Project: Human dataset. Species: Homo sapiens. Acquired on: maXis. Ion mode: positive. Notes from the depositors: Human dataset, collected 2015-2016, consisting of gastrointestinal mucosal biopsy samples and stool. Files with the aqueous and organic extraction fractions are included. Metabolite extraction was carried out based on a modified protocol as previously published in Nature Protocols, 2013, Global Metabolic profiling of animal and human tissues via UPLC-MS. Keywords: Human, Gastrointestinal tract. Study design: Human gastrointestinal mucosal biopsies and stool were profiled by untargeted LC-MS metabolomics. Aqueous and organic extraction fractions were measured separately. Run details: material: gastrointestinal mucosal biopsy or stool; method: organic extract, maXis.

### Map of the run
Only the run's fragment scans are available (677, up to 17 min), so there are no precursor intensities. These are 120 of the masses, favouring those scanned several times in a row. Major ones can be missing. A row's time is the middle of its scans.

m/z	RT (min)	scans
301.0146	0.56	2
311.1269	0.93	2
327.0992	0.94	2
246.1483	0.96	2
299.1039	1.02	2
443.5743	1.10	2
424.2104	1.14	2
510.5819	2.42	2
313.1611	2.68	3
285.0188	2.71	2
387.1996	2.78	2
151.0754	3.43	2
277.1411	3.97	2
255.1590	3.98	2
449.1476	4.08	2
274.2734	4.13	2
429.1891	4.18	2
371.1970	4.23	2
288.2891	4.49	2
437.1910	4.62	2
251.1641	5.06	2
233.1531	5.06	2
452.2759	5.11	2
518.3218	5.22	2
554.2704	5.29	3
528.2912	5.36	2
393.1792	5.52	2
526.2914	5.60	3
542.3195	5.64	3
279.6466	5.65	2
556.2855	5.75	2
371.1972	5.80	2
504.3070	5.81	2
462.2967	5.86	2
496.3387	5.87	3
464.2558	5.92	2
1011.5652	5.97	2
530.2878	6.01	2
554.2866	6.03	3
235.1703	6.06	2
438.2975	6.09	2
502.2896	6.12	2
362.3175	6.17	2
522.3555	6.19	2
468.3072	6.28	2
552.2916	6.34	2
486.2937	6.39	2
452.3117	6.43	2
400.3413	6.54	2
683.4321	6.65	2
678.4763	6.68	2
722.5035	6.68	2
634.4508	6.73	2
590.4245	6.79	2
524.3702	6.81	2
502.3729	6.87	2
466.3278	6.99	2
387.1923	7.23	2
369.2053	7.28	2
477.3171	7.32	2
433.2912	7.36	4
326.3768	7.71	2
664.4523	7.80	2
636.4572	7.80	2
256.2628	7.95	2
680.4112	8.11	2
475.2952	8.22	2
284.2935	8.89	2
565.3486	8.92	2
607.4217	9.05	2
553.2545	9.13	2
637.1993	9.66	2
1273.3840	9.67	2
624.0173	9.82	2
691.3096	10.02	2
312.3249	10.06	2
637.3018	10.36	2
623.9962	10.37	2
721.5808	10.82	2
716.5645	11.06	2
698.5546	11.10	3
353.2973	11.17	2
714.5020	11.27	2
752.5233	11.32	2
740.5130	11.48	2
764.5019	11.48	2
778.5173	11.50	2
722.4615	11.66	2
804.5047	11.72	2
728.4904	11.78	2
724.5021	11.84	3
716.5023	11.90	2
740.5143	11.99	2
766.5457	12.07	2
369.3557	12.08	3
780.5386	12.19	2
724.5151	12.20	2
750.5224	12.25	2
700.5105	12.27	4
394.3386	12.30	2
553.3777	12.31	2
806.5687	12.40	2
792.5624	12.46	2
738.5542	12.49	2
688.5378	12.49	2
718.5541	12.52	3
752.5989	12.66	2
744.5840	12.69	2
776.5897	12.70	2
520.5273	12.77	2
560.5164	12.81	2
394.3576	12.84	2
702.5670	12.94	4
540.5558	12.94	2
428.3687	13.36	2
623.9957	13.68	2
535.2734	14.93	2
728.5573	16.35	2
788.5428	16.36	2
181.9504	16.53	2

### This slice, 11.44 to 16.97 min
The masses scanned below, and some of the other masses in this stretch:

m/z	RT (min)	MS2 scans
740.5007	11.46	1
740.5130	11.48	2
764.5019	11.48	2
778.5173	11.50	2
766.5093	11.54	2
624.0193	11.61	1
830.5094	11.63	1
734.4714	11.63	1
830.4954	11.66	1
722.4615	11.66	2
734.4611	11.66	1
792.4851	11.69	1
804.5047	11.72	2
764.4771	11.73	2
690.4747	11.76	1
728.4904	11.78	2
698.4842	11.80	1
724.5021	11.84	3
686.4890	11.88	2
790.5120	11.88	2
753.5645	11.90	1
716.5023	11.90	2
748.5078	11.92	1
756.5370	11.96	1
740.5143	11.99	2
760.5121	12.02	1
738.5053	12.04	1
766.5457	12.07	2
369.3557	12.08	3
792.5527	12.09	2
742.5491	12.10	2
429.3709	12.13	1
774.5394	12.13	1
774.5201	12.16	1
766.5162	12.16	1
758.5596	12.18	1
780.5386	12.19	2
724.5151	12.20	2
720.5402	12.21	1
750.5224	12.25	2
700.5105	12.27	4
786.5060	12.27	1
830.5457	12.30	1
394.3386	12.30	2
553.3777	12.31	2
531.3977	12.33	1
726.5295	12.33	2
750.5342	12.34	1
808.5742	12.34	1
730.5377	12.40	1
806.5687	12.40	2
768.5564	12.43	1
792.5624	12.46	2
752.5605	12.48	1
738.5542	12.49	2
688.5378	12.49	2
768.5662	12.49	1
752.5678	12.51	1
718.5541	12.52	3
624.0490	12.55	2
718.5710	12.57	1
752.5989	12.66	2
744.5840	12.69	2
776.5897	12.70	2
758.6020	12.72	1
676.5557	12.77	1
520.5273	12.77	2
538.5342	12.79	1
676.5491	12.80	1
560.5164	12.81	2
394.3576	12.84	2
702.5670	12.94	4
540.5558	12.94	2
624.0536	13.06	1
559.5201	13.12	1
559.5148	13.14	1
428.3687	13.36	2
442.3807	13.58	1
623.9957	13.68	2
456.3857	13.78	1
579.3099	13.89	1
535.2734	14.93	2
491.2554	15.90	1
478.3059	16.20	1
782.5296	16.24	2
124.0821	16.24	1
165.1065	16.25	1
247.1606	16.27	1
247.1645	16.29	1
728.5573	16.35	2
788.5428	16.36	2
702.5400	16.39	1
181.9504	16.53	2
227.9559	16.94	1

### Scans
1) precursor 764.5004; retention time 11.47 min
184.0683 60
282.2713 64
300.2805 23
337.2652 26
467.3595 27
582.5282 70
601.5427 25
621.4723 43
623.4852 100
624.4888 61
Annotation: Neutral losses: C2H8NO4P to 623.4852.

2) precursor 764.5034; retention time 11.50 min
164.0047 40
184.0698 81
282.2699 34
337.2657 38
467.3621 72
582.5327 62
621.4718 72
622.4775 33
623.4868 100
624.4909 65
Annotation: Neutral losses: C2H8NO4P to 623.4868.

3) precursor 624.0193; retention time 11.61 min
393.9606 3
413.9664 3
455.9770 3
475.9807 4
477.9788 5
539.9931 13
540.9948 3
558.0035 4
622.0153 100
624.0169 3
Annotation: Reads as inorganic or metal-containing ion.

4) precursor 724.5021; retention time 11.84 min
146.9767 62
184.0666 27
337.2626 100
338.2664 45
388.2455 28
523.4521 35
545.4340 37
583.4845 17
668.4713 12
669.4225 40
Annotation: Neutral losses: C2H8NO4P to 583.4845.

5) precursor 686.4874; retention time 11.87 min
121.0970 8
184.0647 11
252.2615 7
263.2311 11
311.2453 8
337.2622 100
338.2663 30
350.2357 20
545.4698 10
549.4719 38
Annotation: Neutral losses: C2H8NO4P to 545.4698.

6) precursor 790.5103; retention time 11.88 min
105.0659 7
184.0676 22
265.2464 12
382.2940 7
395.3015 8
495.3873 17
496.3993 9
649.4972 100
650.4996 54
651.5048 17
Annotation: Neutral losses: C2H8NO4P to 649.4972.

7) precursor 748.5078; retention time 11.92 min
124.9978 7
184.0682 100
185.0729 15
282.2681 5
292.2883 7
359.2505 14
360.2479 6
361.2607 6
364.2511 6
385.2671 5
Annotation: Best ion formula, uncertain: C39H75NO10P+. A better scan would help confirm this. Much of the strong signal is not assigned to this ion.

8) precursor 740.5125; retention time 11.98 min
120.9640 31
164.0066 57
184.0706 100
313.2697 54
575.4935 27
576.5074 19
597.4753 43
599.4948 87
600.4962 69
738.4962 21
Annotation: Best ion formula, uncertain: C41H73NO8P+. What was isolated is the M+2 isotope of that ion.

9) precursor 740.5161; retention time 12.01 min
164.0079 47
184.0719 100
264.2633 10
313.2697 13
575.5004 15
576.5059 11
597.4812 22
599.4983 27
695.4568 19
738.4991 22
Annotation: Best ion formula, uncertain: C41H75NO8P+. Likely class: Glycerophospholipids.
Peaks:
- 575.5004 C37H67O4+ (loss of C4H8NO4P)
- 184.0719 C5H15NO4P+

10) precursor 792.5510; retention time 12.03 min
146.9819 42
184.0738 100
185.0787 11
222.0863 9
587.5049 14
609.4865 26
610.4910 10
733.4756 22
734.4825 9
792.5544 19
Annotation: Ion C45H79NO8P+, likely [M+H]+ of C45H78NO8P; structure open.
Peaks:
- 792.5544 precursor
- 733.4756 C42H70O8P+ (loss of C3H9N)
- 587.5049 C38H67O4+
- 184.0738 C5H15NO4P+

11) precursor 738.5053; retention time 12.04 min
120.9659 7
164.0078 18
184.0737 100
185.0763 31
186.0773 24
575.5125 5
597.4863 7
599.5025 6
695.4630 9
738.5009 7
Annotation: Best ion formula, uncertain: C41H73NO8P+. Likely class: Glycerophospholipids.
Peaks:
- 738.5009 precursor
- 695.4630 C39H68O8P+ (loss of C2H5N)
- 599.5025 C39H67O4+ (loss of C2H6NO4P)
- 184.0737 C5H15NO4P+

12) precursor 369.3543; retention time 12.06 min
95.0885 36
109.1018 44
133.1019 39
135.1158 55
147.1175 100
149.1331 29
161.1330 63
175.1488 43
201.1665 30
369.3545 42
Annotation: Ion C27H45+, likely [M+H-2H2O]+ of C27H48O2; structure open. Likely class: Steroids and steroid derivatives.
Possible structures for C27H48O2 [M+H-2H2O]+ (probability):
- 13% 5-beta-cholestan-3-beta,6-beta-diol, CC(C)CCCC(C)C1CCC2C3CC(O)C4CC(O)CCC4(C)C3CCC12C
- 6% CC(C)CCCC(C)C1CCC2C3CCC4CC(O)CC(O)C4(C)C3CCC12C
- 5% 5beta-cholestane-3alpha,7alpha-diol, CC(C)CCCC(C)C1CCC2C3C(O)CC4CC(O)CCC4(C)C3CCC12C
- 5% 5alpha-Hydroxycholesterol, CC(C)CCCC(C)C1CCC2C3CCC4(O)CC(O)CCC4(C)C3CCC12C
- 71% not listed
Peaks:
- 369.3545 precursor
- 175.1488 C13H19+ (loss of C14H26)
- 161.1330 C12H17+
- 149.1331 C11H17+
- 147.1175 C11H15+
- 135.1158 C10H15+
- 133.1019 C10H13+
- 109.1018 C8H13+

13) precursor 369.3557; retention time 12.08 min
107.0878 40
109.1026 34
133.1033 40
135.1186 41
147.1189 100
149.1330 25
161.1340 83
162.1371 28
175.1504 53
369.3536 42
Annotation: Small ions: 149.1330 C11H17+.

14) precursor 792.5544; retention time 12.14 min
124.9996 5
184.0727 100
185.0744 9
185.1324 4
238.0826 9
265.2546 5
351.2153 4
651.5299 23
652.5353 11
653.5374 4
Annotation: Best ion formula, uncertain: C45H79NO8P+. Likely class: Glycerophospholipids.
Peaks:
- 351.2153 C20H31O5+
- 265.2546 C18H33O+
- 238.0826 C8H17NO5P+
- 184.0727 C5H15NO4P+
- 124.9996 C2H6O4P+

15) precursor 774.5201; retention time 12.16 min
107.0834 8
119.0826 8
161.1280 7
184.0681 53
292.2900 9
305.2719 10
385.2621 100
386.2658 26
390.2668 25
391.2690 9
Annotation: Best ion formula, uncertain: C39H78NNaO10P+. Another ion of the same compound would help confirm this.

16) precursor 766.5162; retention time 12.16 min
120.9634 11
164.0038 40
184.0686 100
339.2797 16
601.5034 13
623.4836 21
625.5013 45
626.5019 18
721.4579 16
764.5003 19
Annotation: Neutral losses: C2H7N to 721.4579, C2H8NO4P to 625.5013.

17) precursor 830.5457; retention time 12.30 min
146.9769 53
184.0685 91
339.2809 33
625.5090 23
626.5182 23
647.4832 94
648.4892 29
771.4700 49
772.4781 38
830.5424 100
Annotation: Neutral losses: C3H9N to 771.4700.

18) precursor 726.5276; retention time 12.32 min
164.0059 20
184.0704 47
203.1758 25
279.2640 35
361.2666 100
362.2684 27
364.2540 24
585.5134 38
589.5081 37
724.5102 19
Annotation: Neutral losses: C2H8NO4P to 585.5134.

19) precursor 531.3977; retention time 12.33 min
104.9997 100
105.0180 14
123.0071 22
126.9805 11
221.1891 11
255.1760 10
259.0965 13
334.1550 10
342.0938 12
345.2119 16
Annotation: Small ions: 105.0180 C3H5O4+.

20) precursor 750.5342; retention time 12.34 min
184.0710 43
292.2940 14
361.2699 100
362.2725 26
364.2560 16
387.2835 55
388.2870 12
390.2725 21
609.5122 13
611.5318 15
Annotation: Ion formula C43H77NO7P+; adduct and structure open. A better scan would help confirm this.

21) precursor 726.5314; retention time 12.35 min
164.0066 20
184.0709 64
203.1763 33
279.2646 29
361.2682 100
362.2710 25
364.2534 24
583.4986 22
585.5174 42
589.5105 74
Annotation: Neutral losses: C2H8NO4P to 585.5174.

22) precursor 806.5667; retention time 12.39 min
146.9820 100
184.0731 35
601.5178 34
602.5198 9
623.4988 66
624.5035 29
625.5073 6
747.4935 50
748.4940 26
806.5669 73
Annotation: Best ion formula, uncertain: C44H82NNaO8P+. Likely class: Glycerophospholipids.
Peaks:
- 806.5669 precursor
- 748.4940 C40H72NNaO8P+ (loss of C4H10)
- 747.4935 C41H73NaO8P+ (loss of C3H9N)
- 146.9820 C2H5NaO4P+

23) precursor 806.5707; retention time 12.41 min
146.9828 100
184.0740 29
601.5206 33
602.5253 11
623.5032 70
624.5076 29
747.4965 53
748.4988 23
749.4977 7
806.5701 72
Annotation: Best ion formula, uncertain: C44H82NNaO8P+.
Peaks:
- 806.5701 precursor
- 747.4965 C41H73NaO8P+ (loss of C3H9N)

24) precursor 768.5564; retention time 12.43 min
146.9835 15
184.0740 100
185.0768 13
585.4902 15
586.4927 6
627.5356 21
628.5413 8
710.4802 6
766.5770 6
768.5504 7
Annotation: Best ion formula, uncertain: C43H79NO8P+. Likely class: Glycerophospholipids.
Peaks:
- 768.5504 precursor
- 710.4802 C39H69NO8P+ (loss of C4H10)
- 627.5356 C41H71O4+ (loss of C2H8NO4P)
- 184.0740 C5H15NO4P+
- 146.9835 C4H4O4P+

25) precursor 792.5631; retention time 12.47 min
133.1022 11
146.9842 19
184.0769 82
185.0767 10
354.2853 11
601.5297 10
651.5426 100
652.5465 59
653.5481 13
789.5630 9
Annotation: Neutral losses: C2H8NO4P to 651.5426. Small ions: 133.1022 C10H13+.

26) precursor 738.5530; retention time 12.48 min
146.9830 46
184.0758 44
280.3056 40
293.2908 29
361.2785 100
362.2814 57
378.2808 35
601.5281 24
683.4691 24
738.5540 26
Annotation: No annotation.

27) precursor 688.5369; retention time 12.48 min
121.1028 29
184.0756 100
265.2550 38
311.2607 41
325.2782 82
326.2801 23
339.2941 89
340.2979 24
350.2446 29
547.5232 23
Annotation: Neutral losses: C2H8NO4P to 547.5232.

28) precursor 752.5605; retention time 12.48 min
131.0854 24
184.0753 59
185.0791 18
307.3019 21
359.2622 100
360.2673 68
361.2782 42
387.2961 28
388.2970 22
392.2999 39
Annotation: Best ion formula, uncertain: C43H79NO7P+. Likely class: Glycerophospholipids.
Peaks:
- 307.3019 C21H39O+
- 184.0753 C12H10NO+
- 131.0854 C10H11+

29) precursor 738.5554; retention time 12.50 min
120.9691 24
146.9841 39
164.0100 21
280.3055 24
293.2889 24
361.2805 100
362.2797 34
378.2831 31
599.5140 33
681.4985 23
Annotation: Not annotated.

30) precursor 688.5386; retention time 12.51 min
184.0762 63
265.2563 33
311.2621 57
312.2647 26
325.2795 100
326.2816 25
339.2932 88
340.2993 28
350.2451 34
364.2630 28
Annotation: No annotation.

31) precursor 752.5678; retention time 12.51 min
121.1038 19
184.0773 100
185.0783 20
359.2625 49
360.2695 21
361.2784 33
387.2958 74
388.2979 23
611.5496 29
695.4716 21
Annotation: Neutral losses: C2H8NO4P to 611.5496.

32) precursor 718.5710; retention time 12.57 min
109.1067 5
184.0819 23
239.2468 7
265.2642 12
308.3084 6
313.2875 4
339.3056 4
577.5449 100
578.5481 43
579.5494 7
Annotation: Likely the lipid PC O-32:1 (C40H80NO7P, [M+H]+). A better scan would help confirm this.
Peaks:
- 313.2875 C23H37+

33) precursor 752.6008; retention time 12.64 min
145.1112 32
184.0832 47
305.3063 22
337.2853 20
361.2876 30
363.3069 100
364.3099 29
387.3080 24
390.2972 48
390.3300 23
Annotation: A weak lead: HexCer 38:2;O3, C44H83NO9, [M+H-H2O]+.
Peaks:
- 387.3080 C22H43O5+
- 363.3069 C27H39+
- 361.2876 C27H37+

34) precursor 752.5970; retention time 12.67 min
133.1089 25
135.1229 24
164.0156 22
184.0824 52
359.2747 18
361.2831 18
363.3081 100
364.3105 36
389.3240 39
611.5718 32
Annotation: Not annotated.

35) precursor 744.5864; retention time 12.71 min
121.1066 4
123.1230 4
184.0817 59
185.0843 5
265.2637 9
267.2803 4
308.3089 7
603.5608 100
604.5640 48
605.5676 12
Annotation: Ion C42H83NO7P+, likely [M+H]+ of C42H82NO7P; structure open.

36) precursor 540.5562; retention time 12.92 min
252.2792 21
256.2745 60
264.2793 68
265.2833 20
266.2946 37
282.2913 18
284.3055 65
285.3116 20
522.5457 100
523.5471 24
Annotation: Neutral losses: H2O to 522.5457.

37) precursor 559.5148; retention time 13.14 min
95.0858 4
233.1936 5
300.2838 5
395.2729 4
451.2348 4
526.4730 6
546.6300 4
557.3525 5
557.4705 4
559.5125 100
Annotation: Best ion formula, uncertain: C34H68N2NaO2+. Another ion of the same compound would help confirm this.

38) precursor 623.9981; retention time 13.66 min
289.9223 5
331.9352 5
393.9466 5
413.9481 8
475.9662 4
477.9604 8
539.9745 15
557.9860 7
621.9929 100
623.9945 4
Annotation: Reads as inorganic or metal-containing ion.

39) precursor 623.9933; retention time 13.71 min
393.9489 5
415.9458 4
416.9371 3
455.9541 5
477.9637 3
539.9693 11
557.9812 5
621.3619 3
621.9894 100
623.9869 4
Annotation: Reads as inorganic or metal-containing ion.

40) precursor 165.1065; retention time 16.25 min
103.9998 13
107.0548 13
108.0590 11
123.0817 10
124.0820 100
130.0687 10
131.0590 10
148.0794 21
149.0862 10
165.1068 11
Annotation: Neutral losses: NH3 to 148.0794, H2O + NH3 to 130.0687.

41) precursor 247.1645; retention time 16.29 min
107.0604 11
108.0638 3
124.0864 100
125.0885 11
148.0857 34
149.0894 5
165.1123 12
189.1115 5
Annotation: Best ion formula, uncertain: C12H19N6+.
Peaks:
- 165.1123 C8H13N4+ (loss of C4H6N2)
- 148.0857 C8H10N3+ (loss of C4H9N3)
- 124.0864 C6H10N3+ (loss of C6H9N3)
- 107.0604 C6H7N2+ (loss of C6H12N4)

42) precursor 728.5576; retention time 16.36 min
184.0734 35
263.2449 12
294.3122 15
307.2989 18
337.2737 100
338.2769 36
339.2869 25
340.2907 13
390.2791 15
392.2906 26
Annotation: Ion C41H79NO7P+, likely [M+H]+ of C41H78NO7P; structure open. Likely class: Glycerophospholipids.
Peaks:
- 392.2906 C20H43NO4P+
- 339.2869 C21H39O3+
- 337.2737 C21H37O3+
- 307.2989 C21H39O+
- 184.0734 C5H15NO4P+

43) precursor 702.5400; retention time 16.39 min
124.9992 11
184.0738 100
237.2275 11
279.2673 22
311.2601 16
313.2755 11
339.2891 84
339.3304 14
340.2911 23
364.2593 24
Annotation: Best ion formula, uncertain: C39H77NO7P+. Likely class: Glycerophospholipids.
Peaks:
- 364.2593 C18H39NO4P+
- 339.2891 C21H39O3+
- 313.2755 C19H37O3+
- 279.2673 C19H35O+
- 184.0738 C5H15NO4P+
- 124.9992 C2H6O4P+

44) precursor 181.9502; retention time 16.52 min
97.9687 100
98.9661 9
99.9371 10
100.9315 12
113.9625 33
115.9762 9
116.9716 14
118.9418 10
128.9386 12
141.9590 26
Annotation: Reads as inorganic or metal-containing ion.

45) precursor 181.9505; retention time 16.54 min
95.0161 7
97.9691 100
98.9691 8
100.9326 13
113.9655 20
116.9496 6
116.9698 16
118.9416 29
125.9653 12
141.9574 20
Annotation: Reads as inorganic or metal-containing ion.

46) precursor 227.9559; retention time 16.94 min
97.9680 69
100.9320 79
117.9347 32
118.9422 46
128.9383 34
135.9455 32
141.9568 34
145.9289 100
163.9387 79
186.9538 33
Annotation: Neutral losses: C3H2O3 to 141.9568.

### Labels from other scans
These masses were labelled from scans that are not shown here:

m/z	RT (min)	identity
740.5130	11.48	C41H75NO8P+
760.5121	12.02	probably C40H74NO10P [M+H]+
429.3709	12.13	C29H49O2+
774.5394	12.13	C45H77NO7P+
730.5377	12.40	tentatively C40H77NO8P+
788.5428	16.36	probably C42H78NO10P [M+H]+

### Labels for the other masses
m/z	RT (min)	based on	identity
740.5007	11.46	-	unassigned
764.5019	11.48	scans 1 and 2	unassigned
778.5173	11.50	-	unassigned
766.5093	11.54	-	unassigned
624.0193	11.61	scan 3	probably an inorganic or metal-containing ion
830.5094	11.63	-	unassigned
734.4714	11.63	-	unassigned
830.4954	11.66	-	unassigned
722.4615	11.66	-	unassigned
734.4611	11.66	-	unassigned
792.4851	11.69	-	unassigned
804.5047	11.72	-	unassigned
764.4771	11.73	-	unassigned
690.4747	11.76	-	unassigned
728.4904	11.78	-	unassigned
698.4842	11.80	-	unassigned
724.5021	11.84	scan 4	unassigned
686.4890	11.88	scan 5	unassigned
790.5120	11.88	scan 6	unassigned
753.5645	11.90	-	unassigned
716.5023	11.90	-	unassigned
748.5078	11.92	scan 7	tentatively C39H75NO10P+ (the spectrum may be mixed)
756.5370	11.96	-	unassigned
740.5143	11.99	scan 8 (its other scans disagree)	perhaps an isotope peak of C41H73NO8P+
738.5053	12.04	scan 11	tentatively C41H73NO8P+
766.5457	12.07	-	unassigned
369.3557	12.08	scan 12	probably C27H48O2 [M+H-2H2O]+
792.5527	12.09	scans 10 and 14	probably C45H78NO8P [M+H]+
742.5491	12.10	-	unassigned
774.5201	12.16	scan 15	tentatively C39H78NNaO10P+
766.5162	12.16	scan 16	unassigned
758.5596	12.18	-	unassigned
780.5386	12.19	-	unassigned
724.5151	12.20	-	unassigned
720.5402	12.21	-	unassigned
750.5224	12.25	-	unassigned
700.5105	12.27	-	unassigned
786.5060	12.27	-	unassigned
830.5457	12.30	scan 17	unassigned
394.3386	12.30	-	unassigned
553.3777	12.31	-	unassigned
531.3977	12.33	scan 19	unassigned
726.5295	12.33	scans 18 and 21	unassigned
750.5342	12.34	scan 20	probably C43H77NO7P+
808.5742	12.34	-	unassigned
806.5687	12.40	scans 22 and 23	tentatively C44H82NNaO8P+
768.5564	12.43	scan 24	tentatively C43H79NO8P+
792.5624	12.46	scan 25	unassigned
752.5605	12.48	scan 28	tentatively C43H79NO7P+
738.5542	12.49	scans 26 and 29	unassigned
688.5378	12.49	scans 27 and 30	unassigned
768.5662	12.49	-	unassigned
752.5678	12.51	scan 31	unassigned
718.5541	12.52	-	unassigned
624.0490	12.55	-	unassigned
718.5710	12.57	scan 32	likely PC O-32:1, C40H80NO7P [M+H]+
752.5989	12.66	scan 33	tentatively HexCer 38:2;O3, C44H83NO9 [M+H-H2O]+
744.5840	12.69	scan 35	probably C42H82NO7P [M+H]+
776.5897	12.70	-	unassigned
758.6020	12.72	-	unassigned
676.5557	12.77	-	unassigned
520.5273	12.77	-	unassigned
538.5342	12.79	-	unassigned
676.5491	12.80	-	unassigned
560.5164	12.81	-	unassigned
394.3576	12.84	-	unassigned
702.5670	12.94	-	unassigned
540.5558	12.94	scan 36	unassigned
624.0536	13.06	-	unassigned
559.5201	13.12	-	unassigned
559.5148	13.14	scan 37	tentatively C34H68N2NaO2+
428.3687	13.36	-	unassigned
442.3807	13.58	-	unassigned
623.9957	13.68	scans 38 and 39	probably an inorganic or metal-containing ion
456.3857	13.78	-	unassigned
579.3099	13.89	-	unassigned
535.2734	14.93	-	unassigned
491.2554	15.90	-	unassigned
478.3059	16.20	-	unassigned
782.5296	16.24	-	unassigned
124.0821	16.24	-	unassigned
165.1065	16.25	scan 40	unassigned
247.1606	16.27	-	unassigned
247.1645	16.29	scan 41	tentatively C12H19N6+
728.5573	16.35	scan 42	probably C41H78NO7P [M+H]+
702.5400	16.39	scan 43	tentatively C39H77NO7P+
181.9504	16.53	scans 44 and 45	probably an inorganic or metal-containing ion
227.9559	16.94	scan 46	unassigned